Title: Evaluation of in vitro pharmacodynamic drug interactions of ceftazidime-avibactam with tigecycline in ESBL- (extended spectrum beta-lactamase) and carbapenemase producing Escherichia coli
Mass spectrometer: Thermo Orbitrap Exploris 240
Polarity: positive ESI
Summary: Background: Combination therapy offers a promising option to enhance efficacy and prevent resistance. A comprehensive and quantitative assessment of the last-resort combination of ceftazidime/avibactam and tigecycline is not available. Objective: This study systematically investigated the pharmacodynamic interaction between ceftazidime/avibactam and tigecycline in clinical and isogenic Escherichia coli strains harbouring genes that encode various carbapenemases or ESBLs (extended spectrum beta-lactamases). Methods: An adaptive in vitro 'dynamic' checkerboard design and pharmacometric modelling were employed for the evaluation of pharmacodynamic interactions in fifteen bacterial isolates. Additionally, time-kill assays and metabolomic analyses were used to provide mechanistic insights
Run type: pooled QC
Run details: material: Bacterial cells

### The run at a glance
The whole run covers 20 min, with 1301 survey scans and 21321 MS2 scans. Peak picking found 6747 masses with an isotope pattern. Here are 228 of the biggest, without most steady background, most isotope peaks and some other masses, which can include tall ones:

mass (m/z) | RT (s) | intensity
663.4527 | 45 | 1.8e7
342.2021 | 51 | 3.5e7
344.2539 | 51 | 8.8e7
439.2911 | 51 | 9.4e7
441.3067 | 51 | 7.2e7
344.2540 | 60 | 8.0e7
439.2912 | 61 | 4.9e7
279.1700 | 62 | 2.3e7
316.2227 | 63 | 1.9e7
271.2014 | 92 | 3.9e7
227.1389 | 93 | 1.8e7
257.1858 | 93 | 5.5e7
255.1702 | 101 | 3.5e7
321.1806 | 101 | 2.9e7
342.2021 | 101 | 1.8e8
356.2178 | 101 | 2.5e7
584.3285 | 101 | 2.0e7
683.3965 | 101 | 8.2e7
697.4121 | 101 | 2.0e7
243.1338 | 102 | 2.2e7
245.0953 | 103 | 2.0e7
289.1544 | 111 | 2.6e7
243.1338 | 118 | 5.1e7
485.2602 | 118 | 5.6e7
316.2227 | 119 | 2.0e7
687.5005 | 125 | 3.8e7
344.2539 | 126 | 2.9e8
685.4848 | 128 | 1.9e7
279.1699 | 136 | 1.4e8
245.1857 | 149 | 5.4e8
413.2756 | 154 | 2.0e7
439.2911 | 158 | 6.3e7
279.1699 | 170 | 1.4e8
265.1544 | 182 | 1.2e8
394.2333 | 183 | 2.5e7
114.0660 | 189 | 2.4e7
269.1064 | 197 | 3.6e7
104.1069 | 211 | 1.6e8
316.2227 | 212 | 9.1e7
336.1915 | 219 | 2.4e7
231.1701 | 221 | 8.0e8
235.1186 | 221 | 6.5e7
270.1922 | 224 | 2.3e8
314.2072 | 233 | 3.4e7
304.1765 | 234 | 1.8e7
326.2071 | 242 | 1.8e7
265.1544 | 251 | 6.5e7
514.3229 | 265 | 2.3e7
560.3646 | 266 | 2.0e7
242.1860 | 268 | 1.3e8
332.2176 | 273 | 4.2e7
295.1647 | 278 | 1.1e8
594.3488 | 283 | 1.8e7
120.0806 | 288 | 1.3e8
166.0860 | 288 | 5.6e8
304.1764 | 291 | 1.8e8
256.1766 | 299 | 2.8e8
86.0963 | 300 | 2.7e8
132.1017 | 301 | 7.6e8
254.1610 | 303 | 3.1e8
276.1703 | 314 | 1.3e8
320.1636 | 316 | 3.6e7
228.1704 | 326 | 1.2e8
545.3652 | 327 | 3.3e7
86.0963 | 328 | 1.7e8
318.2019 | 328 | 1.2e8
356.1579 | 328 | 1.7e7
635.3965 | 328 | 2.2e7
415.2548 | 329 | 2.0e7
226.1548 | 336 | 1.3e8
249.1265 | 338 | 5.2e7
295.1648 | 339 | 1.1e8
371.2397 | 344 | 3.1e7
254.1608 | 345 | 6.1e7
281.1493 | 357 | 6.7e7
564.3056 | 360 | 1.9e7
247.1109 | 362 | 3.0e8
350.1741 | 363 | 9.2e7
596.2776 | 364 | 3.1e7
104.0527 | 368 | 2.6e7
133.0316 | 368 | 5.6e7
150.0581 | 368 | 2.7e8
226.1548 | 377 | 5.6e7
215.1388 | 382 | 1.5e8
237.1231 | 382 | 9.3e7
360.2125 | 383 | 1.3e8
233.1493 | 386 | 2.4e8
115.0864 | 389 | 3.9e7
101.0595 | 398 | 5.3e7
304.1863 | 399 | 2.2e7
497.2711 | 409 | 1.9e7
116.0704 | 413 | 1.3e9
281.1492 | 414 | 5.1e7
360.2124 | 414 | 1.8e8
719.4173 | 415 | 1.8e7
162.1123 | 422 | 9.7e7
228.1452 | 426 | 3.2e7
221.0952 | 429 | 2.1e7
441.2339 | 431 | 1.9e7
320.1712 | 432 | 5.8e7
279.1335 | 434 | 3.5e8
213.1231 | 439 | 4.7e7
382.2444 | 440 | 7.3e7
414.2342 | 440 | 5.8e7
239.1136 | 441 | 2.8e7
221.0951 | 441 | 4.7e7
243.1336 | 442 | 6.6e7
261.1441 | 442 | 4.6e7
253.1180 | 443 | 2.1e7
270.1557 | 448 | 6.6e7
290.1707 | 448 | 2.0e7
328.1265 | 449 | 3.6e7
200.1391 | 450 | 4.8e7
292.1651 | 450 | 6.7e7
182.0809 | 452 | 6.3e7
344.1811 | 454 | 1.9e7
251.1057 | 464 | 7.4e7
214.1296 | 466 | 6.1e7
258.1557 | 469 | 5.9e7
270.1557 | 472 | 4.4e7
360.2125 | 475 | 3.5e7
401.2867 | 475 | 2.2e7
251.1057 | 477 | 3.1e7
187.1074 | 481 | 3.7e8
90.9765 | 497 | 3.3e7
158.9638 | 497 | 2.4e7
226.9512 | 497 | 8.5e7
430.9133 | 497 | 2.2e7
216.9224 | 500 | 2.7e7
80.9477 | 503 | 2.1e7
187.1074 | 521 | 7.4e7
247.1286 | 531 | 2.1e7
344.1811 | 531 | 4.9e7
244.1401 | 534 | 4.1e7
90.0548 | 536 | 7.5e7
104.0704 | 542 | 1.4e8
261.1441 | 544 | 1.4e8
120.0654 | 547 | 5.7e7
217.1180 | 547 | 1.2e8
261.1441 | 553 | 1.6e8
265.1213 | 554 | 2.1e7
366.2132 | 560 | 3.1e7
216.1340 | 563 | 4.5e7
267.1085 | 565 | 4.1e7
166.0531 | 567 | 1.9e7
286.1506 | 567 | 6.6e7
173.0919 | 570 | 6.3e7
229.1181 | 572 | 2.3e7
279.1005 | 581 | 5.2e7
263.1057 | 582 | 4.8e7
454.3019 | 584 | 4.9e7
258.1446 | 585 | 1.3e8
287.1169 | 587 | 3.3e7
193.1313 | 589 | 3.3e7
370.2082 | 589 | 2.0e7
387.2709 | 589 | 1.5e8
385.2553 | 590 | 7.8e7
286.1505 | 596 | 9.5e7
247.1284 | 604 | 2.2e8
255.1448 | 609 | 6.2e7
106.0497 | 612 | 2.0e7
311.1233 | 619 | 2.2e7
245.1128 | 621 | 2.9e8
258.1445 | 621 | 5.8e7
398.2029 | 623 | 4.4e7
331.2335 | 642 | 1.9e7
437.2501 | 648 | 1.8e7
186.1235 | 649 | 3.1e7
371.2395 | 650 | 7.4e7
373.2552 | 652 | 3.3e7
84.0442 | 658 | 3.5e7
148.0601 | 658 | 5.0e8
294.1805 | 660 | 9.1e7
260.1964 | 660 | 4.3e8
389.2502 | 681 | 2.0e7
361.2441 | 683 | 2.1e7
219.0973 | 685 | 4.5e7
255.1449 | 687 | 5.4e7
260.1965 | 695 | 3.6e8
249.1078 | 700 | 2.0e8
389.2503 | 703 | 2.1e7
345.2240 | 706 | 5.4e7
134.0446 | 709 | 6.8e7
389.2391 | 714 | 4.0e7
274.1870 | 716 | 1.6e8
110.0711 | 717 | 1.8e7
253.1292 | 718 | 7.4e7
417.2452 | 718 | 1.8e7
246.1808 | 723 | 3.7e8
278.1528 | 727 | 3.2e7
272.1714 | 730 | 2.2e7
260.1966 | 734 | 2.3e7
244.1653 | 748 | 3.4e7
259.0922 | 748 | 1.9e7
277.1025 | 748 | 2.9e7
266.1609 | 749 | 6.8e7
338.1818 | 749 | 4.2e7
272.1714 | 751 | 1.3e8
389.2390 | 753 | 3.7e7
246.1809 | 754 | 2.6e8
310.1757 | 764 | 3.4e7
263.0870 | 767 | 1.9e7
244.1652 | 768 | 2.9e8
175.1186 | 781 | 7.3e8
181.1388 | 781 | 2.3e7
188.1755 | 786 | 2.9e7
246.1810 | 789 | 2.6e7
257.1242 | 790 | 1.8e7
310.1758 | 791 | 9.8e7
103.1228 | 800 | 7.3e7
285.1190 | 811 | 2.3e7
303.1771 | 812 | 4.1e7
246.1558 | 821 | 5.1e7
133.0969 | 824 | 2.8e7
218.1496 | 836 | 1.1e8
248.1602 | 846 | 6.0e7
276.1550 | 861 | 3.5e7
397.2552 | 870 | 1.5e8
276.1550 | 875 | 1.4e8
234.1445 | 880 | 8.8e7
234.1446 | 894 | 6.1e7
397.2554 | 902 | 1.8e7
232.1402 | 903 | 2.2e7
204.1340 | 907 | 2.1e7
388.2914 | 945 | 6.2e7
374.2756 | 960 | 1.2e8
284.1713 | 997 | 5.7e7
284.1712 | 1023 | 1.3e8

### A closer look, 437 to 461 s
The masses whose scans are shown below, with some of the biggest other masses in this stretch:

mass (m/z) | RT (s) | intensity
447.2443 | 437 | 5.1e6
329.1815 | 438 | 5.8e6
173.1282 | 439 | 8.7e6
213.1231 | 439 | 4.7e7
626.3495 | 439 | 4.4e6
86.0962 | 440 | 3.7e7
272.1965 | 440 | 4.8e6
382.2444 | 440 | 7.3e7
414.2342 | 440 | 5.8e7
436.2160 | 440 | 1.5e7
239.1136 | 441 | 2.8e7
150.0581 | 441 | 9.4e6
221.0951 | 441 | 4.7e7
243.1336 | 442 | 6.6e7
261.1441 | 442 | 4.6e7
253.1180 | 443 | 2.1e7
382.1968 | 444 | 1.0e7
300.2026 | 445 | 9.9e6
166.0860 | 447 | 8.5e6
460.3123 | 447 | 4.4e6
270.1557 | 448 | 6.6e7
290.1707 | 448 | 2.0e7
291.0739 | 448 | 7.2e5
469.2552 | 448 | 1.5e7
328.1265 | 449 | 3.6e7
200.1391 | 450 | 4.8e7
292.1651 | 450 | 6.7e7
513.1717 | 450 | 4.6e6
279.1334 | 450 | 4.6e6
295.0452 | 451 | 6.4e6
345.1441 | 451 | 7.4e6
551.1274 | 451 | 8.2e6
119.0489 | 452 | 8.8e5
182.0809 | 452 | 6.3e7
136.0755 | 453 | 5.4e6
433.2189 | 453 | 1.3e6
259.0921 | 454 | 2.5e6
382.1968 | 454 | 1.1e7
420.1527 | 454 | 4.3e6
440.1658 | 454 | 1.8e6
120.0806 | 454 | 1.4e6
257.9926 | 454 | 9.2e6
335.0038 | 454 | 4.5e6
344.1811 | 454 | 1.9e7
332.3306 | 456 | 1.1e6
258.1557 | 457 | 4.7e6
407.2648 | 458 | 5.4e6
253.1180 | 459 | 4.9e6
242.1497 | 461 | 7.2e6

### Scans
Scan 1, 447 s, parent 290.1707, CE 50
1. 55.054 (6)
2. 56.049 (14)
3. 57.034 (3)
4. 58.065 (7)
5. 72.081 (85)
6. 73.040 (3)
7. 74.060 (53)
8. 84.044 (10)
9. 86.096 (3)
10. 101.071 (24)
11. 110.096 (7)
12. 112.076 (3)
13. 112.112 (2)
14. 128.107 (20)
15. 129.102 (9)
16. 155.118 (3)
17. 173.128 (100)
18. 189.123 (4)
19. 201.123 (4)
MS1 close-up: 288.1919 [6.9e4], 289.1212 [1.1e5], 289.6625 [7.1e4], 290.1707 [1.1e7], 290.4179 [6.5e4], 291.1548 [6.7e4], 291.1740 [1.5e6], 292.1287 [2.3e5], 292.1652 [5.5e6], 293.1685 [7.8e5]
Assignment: [M+H]+ of C12H23N3O5; a weak lead is Thr-Val-Ala, CC(NC(=O)C(NC(=O)C(N)C(C)O)C(C)C)C(=O)O or something close to it. (p = 0.61).
Peaks: m/z 173.128 C8H17N2O2+ loss of C4H7NO3; m/z 129.102 C6H13N2O+ loss of C6H11NO4; m/z 128.107 C7H14NO+ loss of C5H10N2O4; m/z 110.096 C7H12N+ loss of C5H12N2O5; m/z 101.071 C4H9N2O+ loss of C8H15NO4; m/z 84.044 C4H6NO+; m/z 74.060 C3H8NO+; m/z 72.081 C4H10N+; m/z 58.065 C3H8N+; m/z 56.049 C3H6N+; m/z 55.054 C4H7+

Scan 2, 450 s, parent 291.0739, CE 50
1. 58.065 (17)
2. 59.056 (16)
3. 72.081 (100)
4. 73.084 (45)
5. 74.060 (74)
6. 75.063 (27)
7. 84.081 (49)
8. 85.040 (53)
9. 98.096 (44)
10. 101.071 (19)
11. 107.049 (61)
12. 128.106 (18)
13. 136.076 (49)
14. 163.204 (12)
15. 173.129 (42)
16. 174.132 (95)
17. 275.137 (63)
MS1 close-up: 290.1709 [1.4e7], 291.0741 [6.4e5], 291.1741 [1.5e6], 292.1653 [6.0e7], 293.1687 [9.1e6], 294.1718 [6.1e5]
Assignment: Ser-phe, NC(CO)C(=O)NC(Cc1ccccc1)C(=O)O or a close isomer (C12H16N2O4, [M+K]+). This ion alone may not settle the call. (p = 0.93).
Peaks: m/z 136.076 C8H10NO+ loss of C4H6KNO3; m/z 128.106 C7H14NO+ loss of C5H2KNO3; m/z 107.049 C7H7O+ loss of C5H9KN2O3; m/z 101.071 C4H9N2O+ loss of C8H7KO3; m/z 98.096 C6H12N+ loss of C6H4KNO4; m/z 85.040 C3H5N2O+; m/z 84.081 C5H10N+; m/z 74.060 C3H8NO+; m/z 72.081 C4H10N+; m/z 58.065 C3H8N+

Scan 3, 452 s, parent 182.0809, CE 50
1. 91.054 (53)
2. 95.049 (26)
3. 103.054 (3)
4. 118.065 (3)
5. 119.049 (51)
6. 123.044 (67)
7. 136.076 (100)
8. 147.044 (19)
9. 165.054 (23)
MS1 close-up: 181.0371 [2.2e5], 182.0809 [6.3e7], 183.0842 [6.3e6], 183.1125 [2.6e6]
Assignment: Neutral formula C9H11NO3 ([M+H]+); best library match Tyrosine, SMILES NC(Cc1ccc(O)cc1)C(=O)O.
Peaks: m/z 165.054 C9H9O3+ loss of NH3; m/z 147.044 C9H7O2+ loss of H2O + NH3; m/z 136.076 C8H10NO+ loss of CH2O2; m/z 123.044 C7H7O2+ loss of C2H5NO; m/z 119.049 C8H7O+ loss of CH5NO2; m/z 118.065 C8H8N+ loss of CH2O2 + H2O; m/z 103.054 C8H7+ loss of CH5NO3; m/z 95.049 C6H7O+ loss of C3H5NO2; m/z 91.054 C7H7+ loss of C2H5NO3

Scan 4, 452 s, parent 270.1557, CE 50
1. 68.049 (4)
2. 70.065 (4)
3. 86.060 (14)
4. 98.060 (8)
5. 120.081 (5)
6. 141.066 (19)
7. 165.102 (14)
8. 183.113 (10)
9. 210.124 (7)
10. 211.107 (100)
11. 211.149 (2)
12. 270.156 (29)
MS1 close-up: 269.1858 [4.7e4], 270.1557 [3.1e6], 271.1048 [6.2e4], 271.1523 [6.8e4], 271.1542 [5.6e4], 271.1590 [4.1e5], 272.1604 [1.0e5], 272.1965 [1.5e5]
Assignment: C11H20N5O3+; most likely C11H19N5O3 as [M+H]+. No structure assigned. (p = 0.97). Likely class: Carboxylic acids and derivatives.
Chance of each structure for C11H19N5O3 [M+H]+: N=C(N)NCCCC1NC(=O)C2CC(O)CN2C1=O (in silico) 20%; none of these 80%
Peaks: m/z 270.156 precursor; m/z 211.107 C10H15N2O3+ loss of CH5N3; m/z 210.124 C10H16N3O2+ loss of CH4N2O; m/z 183.113 C9H15N2O2+ loss of C2H5N3O; m/z 165.102 C9H13N2O+ loss of C2H7N3O2; m/z 141.066 C6H9N2O2+ loss of C5H11N3O; m/z 120.081 C8H10N+ loss of C3H10N4O3; m/z 98.060 C5H8NO+ loss of C6H12N4O2; m/z 86.060 C4H8NO+ loss of C7H12N4O2

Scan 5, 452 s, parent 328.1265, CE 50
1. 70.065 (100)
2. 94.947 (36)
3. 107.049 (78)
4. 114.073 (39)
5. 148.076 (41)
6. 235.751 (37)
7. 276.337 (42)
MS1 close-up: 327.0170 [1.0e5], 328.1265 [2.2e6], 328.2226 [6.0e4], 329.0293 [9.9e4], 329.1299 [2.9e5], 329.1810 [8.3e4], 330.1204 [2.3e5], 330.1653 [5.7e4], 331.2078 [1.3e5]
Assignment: Comes out with scan 1, and together they fit one molecule, C12H23N3O5, as [M+H]+ there and [M+K]+ here. The ion is then C12H23KN3O5+.
Peaks: m/z 148.076 C9H10NO+; m/z 107.049 C7H7O+; m/z 70.065 C4H8N+

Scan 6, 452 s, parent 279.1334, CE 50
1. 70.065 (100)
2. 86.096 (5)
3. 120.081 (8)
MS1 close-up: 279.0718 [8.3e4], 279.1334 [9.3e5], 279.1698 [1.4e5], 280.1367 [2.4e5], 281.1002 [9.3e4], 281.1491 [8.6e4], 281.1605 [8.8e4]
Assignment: Ion formula probably C14H19N2O4+. (p = 0.82).
Chance of each structure for C14H18N2O4 [M+H]+: prolyltyrosine, O=C(O)C(Cc1ccc(O)cc1)NC(=O)C1CCCN1 44%; none of these 56%
Peaks: m/z 120.081 C8H10N+ loss of C6H9NO4; m/z 86.096 C5H12N+ loss of C9H7NO4; m/z 70.065 C4H8N+

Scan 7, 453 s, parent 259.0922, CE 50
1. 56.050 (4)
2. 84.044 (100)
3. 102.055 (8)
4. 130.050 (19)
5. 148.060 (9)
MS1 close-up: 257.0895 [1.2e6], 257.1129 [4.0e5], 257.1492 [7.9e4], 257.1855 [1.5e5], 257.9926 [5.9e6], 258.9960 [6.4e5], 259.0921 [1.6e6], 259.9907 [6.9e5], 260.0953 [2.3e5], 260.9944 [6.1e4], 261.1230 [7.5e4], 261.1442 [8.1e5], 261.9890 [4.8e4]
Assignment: [M+H-H2O]+ of C10H16N2O7; a weak lead is Glu-glu, NC(CCC(=O)O)C(=O)NC(CCC(=O)O)C(=O)O or something close to it. (p = 0.52).
Chance of each structure: Glu-glu, NC(CCC(=O)O)C(=O)NC(CCC(=O)O)C(=O)O as [M+H-H2O]+ 33%; PyroGlu-Glu, O=C(O)CCC(NC(=O)C1CCC(=O)N1)C(=O)O as [M+H]+ 17%; .gamma.-Glutamyl-L-glutamic Acid, NC(CCC(=O)NC(CCC(=O)O)C(=O)O)C(=O)O as [M+H-H2O]+ 8%; none of these 42%
Peaks: m/z 148.060 C5H10NO4+ loss of C5H5NO2; m/z 130.050 C5H8NO3+ loss of C5H7NO3; m/z 102.055 C4H8NO2+ loss of C6H7NO4; m/z 84.044 C4H6NO+ loss of C6H9NO5

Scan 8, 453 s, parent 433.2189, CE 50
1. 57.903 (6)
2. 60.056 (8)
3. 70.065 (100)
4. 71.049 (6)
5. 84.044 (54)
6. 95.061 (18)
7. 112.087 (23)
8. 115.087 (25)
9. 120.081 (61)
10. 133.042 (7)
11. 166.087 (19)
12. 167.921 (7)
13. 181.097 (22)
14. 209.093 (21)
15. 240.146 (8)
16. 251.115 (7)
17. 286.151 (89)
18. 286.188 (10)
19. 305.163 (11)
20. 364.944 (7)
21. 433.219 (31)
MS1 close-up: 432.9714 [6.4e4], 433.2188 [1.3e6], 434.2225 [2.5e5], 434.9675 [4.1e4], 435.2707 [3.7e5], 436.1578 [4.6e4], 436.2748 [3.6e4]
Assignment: C20H29N6O5+; most likely C20H28N6O5 as [M+H]+. No structure assigned. (p = 0.86). Likely class: Polypeptides.
Chance of each structure for C20H28N6O5 [M+H]+: N=C(N)NCCCC(NC(=O)C1CCC(=O)N1)C(=O)NC(Cc1ccccc1)C(=O)O (in silico) 13%; none of these 87%
Peaks: m/z 433.219 precursor; m/z 305.163 C18H19N5+•; m/z 286.151 C11H20N5O4+ loss of C9H9NO; m/z 251.115 C11H15N4O3+ loss of C9H14N2O2; m/z 209.093 C10H13N2O3+; m/z 181.097 C9H13N2O2+; m/z 166.087 C9H12NO2+; m/z 120.081 C8H10N+; m/z 115.087 C5H11N2O+; m/z 112.087 C5H10N3+; m/z 95.061 C5H7N2+; m/z 84.044 C4H6NO+; m/z 71.049 C4H7O+; m/z 70.065 C4H8N+

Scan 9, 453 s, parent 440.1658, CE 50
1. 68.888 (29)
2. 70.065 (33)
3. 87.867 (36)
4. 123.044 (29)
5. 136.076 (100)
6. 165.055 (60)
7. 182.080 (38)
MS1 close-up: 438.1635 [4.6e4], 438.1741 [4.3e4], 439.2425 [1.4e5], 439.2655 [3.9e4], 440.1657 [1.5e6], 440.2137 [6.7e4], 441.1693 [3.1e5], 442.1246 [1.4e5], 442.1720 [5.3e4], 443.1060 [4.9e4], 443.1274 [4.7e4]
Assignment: Ion formula probably C19H26N3O9+. A better scan would help confirm this. (p = 0.69).
Peaks: m/z 182.080 C9H12NO3+; m/z 165.055 C9H9O3+; m/z 136.076 C8H10NO+; m/z 123.044 C7H7O2+; m/z 70.065 C4H8N+

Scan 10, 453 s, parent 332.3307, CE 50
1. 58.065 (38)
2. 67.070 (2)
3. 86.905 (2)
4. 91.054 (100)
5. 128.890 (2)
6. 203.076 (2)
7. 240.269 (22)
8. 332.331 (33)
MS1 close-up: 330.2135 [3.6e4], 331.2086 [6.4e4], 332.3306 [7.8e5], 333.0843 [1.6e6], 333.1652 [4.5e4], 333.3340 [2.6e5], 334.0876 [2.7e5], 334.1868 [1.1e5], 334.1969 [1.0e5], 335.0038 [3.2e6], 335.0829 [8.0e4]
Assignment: Ion formula C23H42N+; adduct and structure open. (p = 1.00).
Peaks: m/z 332.331 precursor; m/z 240.269 C16H34N+ loss of C7H8; m/z 91.054 C7H7+; m/z 58.065 C3H8N+

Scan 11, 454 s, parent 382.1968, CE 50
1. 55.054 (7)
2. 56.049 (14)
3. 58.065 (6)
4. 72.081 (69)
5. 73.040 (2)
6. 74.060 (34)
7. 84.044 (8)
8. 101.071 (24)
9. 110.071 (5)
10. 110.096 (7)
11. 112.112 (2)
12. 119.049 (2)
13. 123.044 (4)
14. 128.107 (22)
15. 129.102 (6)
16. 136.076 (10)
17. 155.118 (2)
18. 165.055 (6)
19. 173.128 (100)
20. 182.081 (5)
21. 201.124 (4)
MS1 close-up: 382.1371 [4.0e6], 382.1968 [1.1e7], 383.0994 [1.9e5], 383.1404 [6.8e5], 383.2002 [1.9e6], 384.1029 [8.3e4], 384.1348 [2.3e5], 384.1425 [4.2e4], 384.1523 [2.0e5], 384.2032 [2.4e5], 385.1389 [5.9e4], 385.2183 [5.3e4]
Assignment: C18H28N3O6+; most likely C18H27N3O6 as [M+H]+. No structure assigned. (p = 1.00). Likely class: Polypeptides.
Chance of each structure for C18H27N3O6 [M+H]+: Thr-Val-Tyr, CC(C)C(NC(=O)C(N)C(C)O)C(=O)NC(Cc1ccc(O)cc1)C(=O)O 50%; Val-Thr-Tyr, CC(C)C(N)C(=O)NC(C(=O)NC(Cc1ccc(O)cc1)C(=O)O)C(C)O 4%; none of these 46%
Peaks: m/z 201.124 C9H17N2O3+ loss of C9H11NO3; m/z 182.081 C9H12NO3+; m/z 173.128 C8H17N2O2+; m/z 165.055 C9H9O3+; m/z 136.076 C8H10NO+; m/z 129.102 C6H13N2O+; m/z 128.107 C7H14NO+; m/z 110.096 C7H12N+; m/z 110.071 C5H8N3+; m/z 101.071 C4H9N2O+; m/z 84.044 C4H6NO+; m/z 74.060 C3H8NO+; m/z 72.081 C4H10N+; m/z 58.065 C3H8N+; m/z 56.049 C3H6N+; m/z 55.054 C4H7+

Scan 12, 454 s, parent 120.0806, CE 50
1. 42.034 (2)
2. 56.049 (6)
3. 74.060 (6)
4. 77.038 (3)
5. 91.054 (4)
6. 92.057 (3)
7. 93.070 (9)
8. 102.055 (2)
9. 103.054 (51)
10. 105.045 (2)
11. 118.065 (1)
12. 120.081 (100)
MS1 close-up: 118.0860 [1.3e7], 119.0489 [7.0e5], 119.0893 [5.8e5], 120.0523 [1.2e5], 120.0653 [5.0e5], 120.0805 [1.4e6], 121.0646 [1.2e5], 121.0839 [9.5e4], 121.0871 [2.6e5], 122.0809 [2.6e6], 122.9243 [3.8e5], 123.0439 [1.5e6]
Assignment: Ion formula C8H10N+; adduct and structure open. May be an in-source fragment. (p = 1.00).
Peaks: m/z 120.081 precursor; m/z 103.054 C8H7+ loss of NH3; m/z 93.070 C7H9+ loss of HCN; m/z 91.054 C7H7+ loss of CH3N; m/z 77.038 C6H5+ loss of C2H5N; m/z 56.049 C3H6N+ loss of C5H4; m/z 42.034 C2H4N+ loss of C6H6

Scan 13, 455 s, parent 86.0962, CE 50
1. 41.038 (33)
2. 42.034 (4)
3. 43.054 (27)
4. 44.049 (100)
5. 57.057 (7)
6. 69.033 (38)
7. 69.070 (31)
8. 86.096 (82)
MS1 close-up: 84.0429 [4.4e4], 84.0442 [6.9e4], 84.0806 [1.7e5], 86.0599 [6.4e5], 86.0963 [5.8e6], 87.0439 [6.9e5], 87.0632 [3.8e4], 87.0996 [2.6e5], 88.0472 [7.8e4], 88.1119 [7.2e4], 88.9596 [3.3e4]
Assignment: Ion formula C5H12N+; adduct and structure open. May be an in-source fragment. (p = 1.00).
Peaks: m/z 86.096 precursor; m/z 69.070 C5H9+ loss of NH3; m/z 44.049 C2H6N+ loss of C3H6; m/z 43.054 C3H7+ loss of C2H5N; m/z 42.034 C2H4N+ loss of C3H8; m/z 41.038 C3H5+ loss of C2H7N

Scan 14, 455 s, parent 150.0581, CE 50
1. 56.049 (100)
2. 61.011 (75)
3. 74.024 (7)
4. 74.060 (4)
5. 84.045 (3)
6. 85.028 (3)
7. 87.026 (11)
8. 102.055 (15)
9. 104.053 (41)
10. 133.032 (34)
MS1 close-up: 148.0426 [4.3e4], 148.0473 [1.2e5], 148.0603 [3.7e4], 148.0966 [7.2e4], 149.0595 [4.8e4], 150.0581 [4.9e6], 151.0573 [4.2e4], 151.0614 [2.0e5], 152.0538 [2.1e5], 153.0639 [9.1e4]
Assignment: C5H11NO2S, seen as [M+H]+. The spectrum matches Methionine, CSCCC(N)C(=O)O (MSI level 2).
Peaks: m/z 133.032 C5H9O2S+ loss of NH3; m/z 104.053 C4H10NS+ loss of CH2O2; m/z 102.055 C4H8NO2+ loss of CH4S; m/z 87.026 C4H7S+ loss of CH5NO2; m/z 85.028 C4H5O2+; m/z 84.045 C4H6NO+; m/z 74.060 C3H8NO+ loss of C2H4OS; m/z 74.024 C2H4NO2+ loss of C3H8S; m/z 61.011 C2H5S+ loss of C3H7NO2; m/z 56.049 C3H6N+ loss of C2H6O2S

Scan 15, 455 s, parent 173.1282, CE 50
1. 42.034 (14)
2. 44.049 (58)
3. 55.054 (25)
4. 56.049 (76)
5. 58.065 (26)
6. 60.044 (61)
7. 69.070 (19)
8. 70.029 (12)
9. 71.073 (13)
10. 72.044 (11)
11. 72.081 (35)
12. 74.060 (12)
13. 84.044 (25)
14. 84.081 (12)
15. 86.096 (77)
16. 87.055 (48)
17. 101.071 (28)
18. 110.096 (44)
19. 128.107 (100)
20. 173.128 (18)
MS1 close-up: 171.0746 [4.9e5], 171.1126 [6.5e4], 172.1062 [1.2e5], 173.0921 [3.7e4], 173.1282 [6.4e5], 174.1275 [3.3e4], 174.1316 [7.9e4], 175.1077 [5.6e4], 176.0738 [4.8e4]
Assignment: Ion formula C8H17N2O2+; adduct and structure open. (p = 0.99).
Peaks: m/z 173.128 precursor; m/z 128.107 C7H14NO+ loss of CH3NO; m/z 110.096 C7H12N+ loss of CH5NO2; m/z 101.071 C4H9N2O+ loss of C4H8O; m/z 87.055 C3H7N2O+ loss of C5H10O; m/z 86.096 C5H12N+ loss of C3H5NO2; m/z 84.081 C5H10N+ loss of C3H7NO2; m/z 84.044 C4H6NO+ loss of C4H11NO; m/z 74.060 C3H8NO+ loss of C5H9NO; m/z 72.081 C4H10N+ loss of C4H7NO2; m/z 72.044 C3H6NO+ loss of C5H11NO; m/z 70.029 C3H4NO+ loss of C5H13NO; m/z 69.070 C5H9+ loss of C3H8N2O2; m/z 60.044 C2H6NO+ loss of C6H11NO; m/z 58.065 C3H8N+ loss of C5H9NO2; m/z 56.049 C3H6N+ loss of C5H11NO2; m/z 55.054 C4H7+ loss of C4H10N2O2; m/z 44.049 C2H6N+ loss of C6H11NO2; m/z 42.034 C2H4N+ loss of C6H13NO2

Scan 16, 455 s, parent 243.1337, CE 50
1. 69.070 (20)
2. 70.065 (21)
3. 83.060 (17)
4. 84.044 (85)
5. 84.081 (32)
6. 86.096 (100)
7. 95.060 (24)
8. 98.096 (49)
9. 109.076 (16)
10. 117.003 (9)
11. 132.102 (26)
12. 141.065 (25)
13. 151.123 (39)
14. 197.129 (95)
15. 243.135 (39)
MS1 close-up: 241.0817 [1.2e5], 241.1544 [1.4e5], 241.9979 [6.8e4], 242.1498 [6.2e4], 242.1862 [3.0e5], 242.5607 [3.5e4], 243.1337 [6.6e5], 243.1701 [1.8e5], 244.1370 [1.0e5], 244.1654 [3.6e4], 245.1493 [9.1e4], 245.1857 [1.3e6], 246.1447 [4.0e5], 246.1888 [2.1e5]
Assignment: Ion formula C11H19N2O4+; adduct and structure open. (p = 1.00).
Peaks: m/z 243.135 precursor; m/z 197.129 C10H17N2O2+ loss of CH2O2; m/z 151.123 C9H15N2+ loss of C2H4O4; m/z 141.065 C6H9N2O2+ loss of C5H10O2; m/z 132.102 C6H14NO2+ loss of C5H5NO2; m/z 109.076 C6H9N2+ loss of C5H10O4; m/z 98.096 C6H12N+ loss of C5H7NO4; m/z 95.060 C5H7N2+ loss of C6H12O4; m/z 86.096 C5H12N+ loss of C6H7NO4; m/z 84.081 C5H10N+ loss of C6H9NO4; m/z 84.044 C4H6NO+ loss of C7H13NO3; m/z 83.060 C4H7N2+ loss of C7H12O4; m/z 70.065 C4H8N+ loss of C7H11NO4; m/z 69.070 C5H9+ loss of C6H10N2O4

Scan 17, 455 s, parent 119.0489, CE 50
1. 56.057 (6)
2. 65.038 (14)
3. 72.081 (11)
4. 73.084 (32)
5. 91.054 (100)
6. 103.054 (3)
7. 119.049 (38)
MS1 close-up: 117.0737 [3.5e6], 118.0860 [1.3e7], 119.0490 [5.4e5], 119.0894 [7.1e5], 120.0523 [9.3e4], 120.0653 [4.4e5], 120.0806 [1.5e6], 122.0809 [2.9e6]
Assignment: Comes out with scan 3, which has this ion among its fragments, so it may be a piece formed before the scan. Without that clue: Ion formula C8H7O+; adduct and structure open. (p = 0.99).
Peaks: m/z 119.049 precursor; m/z 91.054 C7H7+ loss of CO; m/z 65.038 C5H5+ loss of C3H2O

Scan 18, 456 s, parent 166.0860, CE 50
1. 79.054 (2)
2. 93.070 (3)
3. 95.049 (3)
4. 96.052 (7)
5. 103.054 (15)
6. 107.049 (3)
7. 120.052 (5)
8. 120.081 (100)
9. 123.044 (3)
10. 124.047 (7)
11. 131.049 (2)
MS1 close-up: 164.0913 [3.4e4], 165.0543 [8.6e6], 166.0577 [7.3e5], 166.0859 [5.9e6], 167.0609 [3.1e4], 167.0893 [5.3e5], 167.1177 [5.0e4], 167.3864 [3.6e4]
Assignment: Putatively Phenylalanine (C9H11NO2, [M+H]+): NC(Cc1ccccc1)C(=O)O A positional isomer or stereoisomer could give the same spectrum.
Peaks: m/z 131.049 C9H7O+ loss of H2O + NH3; m/z 120.081 C8H10N+ loss of CH2O2; m/z 107.049 C7H7O+ loss of C2H5NO; m/z 103.054 C8H7+ loss of CH5NO2; m/z 93.070 C7H9+ loss of C2H3NO2; m/z 79.054 C6H7+ loss of C3H5NO2

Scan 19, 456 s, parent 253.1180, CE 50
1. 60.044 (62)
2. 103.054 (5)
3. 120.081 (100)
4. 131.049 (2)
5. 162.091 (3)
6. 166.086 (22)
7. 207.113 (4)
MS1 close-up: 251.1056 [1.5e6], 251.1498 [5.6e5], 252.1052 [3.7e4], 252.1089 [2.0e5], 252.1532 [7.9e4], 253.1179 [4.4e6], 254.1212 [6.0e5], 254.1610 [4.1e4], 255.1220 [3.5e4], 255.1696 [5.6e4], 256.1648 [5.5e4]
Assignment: [M+H]+ of C12H16N2O4. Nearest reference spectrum Ser-phe, NC(CO)C(=O)NC(Cc1ccccc1)C(=O)O; the fit is partial, so an isomer is as likely.
Peaks: m/z 207.113 C11H15N2O2+ loss of CH2O2; m/z 166.086 C9H12NO2+ loss of C3H5NO2; m/z 162.091 C10H12NO+ loss of C2H5NO3; m/z 131.049 C9H7O+ loss of C3H10N2O3; m/z 120.081 C8H10N+ loss of C4H7NO4; m/z 60.044 C2H6NO+ loss of C10H11NO3

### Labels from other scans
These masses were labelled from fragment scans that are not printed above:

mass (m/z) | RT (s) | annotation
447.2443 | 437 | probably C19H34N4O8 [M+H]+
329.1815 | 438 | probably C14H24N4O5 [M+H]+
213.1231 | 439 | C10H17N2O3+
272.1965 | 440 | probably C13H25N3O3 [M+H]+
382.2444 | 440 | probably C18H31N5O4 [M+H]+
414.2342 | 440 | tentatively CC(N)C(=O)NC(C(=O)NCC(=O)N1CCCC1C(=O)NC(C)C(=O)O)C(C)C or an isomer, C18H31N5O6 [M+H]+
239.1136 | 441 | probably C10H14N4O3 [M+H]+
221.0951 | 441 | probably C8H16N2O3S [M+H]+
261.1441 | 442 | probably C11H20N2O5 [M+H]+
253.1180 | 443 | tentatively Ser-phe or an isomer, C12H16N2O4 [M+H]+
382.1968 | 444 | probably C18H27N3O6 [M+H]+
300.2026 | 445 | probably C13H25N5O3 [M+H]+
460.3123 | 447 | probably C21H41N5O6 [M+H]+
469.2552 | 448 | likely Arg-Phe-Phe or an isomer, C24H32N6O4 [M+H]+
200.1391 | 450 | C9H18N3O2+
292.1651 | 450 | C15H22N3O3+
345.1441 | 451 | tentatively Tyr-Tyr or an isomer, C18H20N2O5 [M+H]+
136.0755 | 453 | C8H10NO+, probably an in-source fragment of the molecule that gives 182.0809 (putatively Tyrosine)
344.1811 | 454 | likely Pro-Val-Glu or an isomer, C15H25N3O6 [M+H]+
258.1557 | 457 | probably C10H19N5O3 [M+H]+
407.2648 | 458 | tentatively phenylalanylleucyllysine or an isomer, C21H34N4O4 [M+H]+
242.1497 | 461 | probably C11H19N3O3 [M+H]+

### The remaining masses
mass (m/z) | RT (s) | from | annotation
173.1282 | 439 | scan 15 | C8H17N2O2+
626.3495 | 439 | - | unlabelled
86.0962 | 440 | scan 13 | C5H12N+
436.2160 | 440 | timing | probably [M+Na]+ of the molecule that gives 414.2342 (C18H31N5O6)
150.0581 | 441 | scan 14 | putatively Methionine, C5H11NO2S [M+H]+
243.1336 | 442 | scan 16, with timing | probably [M+H-H2O]+ of the molecule that gives 261.1441 (C11H20N2O5)
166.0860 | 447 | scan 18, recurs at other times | putatively Phenylalanine, C9H11NO2 [M+H]+ (perhaps background, or a peak's tail)
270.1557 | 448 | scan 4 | probably C11H19N5O3 [M+H]+
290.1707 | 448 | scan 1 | tentatively Thr-Val-Ala or an isomer, C12H23N3O5 [M+H]+
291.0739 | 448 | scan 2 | likely Ser-phe or an isomer, C12H16N2O4 [M+K]+
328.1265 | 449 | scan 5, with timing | probably [M+K]+ of the molecule that gives 290.1707 (tentatively Thr-Val-Ala or an isomer)
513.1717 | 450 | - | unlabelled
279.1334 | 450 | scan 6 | tentatively C14H19N2O4+
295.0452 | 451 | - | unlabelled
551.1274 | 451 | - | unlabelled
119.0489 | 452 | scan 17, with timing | C8H7O+, probably an in-source fragment of the molecule that gives 182.0809 (putatively Tyrosine)
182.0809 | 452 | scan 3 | putatively Tyrosine, C9H11NO3 [M+H]+
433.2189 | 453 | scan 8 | probably C20H28N6O5 [M+H]+
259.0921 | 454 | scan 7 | tentatively Glu-glu or an isomer, C10H16N2O7 [M+H-H2O]+
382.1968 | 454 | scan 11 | probably C18H27N3O6 [M+H]+
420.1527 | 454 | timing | probably [M+K]+ of the molecule that gives 382.1968 (C18H27N3O6)
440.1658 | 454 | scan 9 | tentatively C19H26N3O9+
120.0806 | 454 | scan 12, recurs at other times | C8H10N+ (perhaps background, or a peak's tail)
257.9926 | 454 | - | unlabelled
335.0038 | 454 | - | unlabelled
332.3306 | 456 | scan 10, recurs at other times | C23H42N+ (perhaps background, or a peak's tail)
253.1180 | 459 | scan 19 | tentatively Ser-phe or an isomer, C12H16N2O4 [M+H]+

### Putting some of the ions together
- At 440 s, 2 masses probably come from one molecule, tentatively CC(N)C(=O)NC(C(=O)NCC(=O)N1CCCC1C(=O)NC(C)C(=O)O)C(C)C or an isomer (C18H31N5O6): 414.2342 [M+H]+ and 436.2160 [M+Na]+.
- At 442 s, 2 masses probably come from one molecule, C11H20N2O5: 261.1441 [M+H]+ and 243.1336 [M+H-H2O]+.
- At 448 s, 2 masses probably come from one molecule, tentatively Thr-Val-Ala or an isomer (C12H23N3O5): 290.1707 [M+H]+ and 328.1265 [M+K]+.
- At 452 s, 3 masses probably come from one molecule, putatively Tyrosine (C9H11NO3): 182.0809 [M+H]+, 119.0489 fragment and 136.0755 fragment.
- At 454 s, 2 masses probably come from one molecule, C18H27N3O6: 382.1968 [M+H]+ and 420.1527 [M+K]+.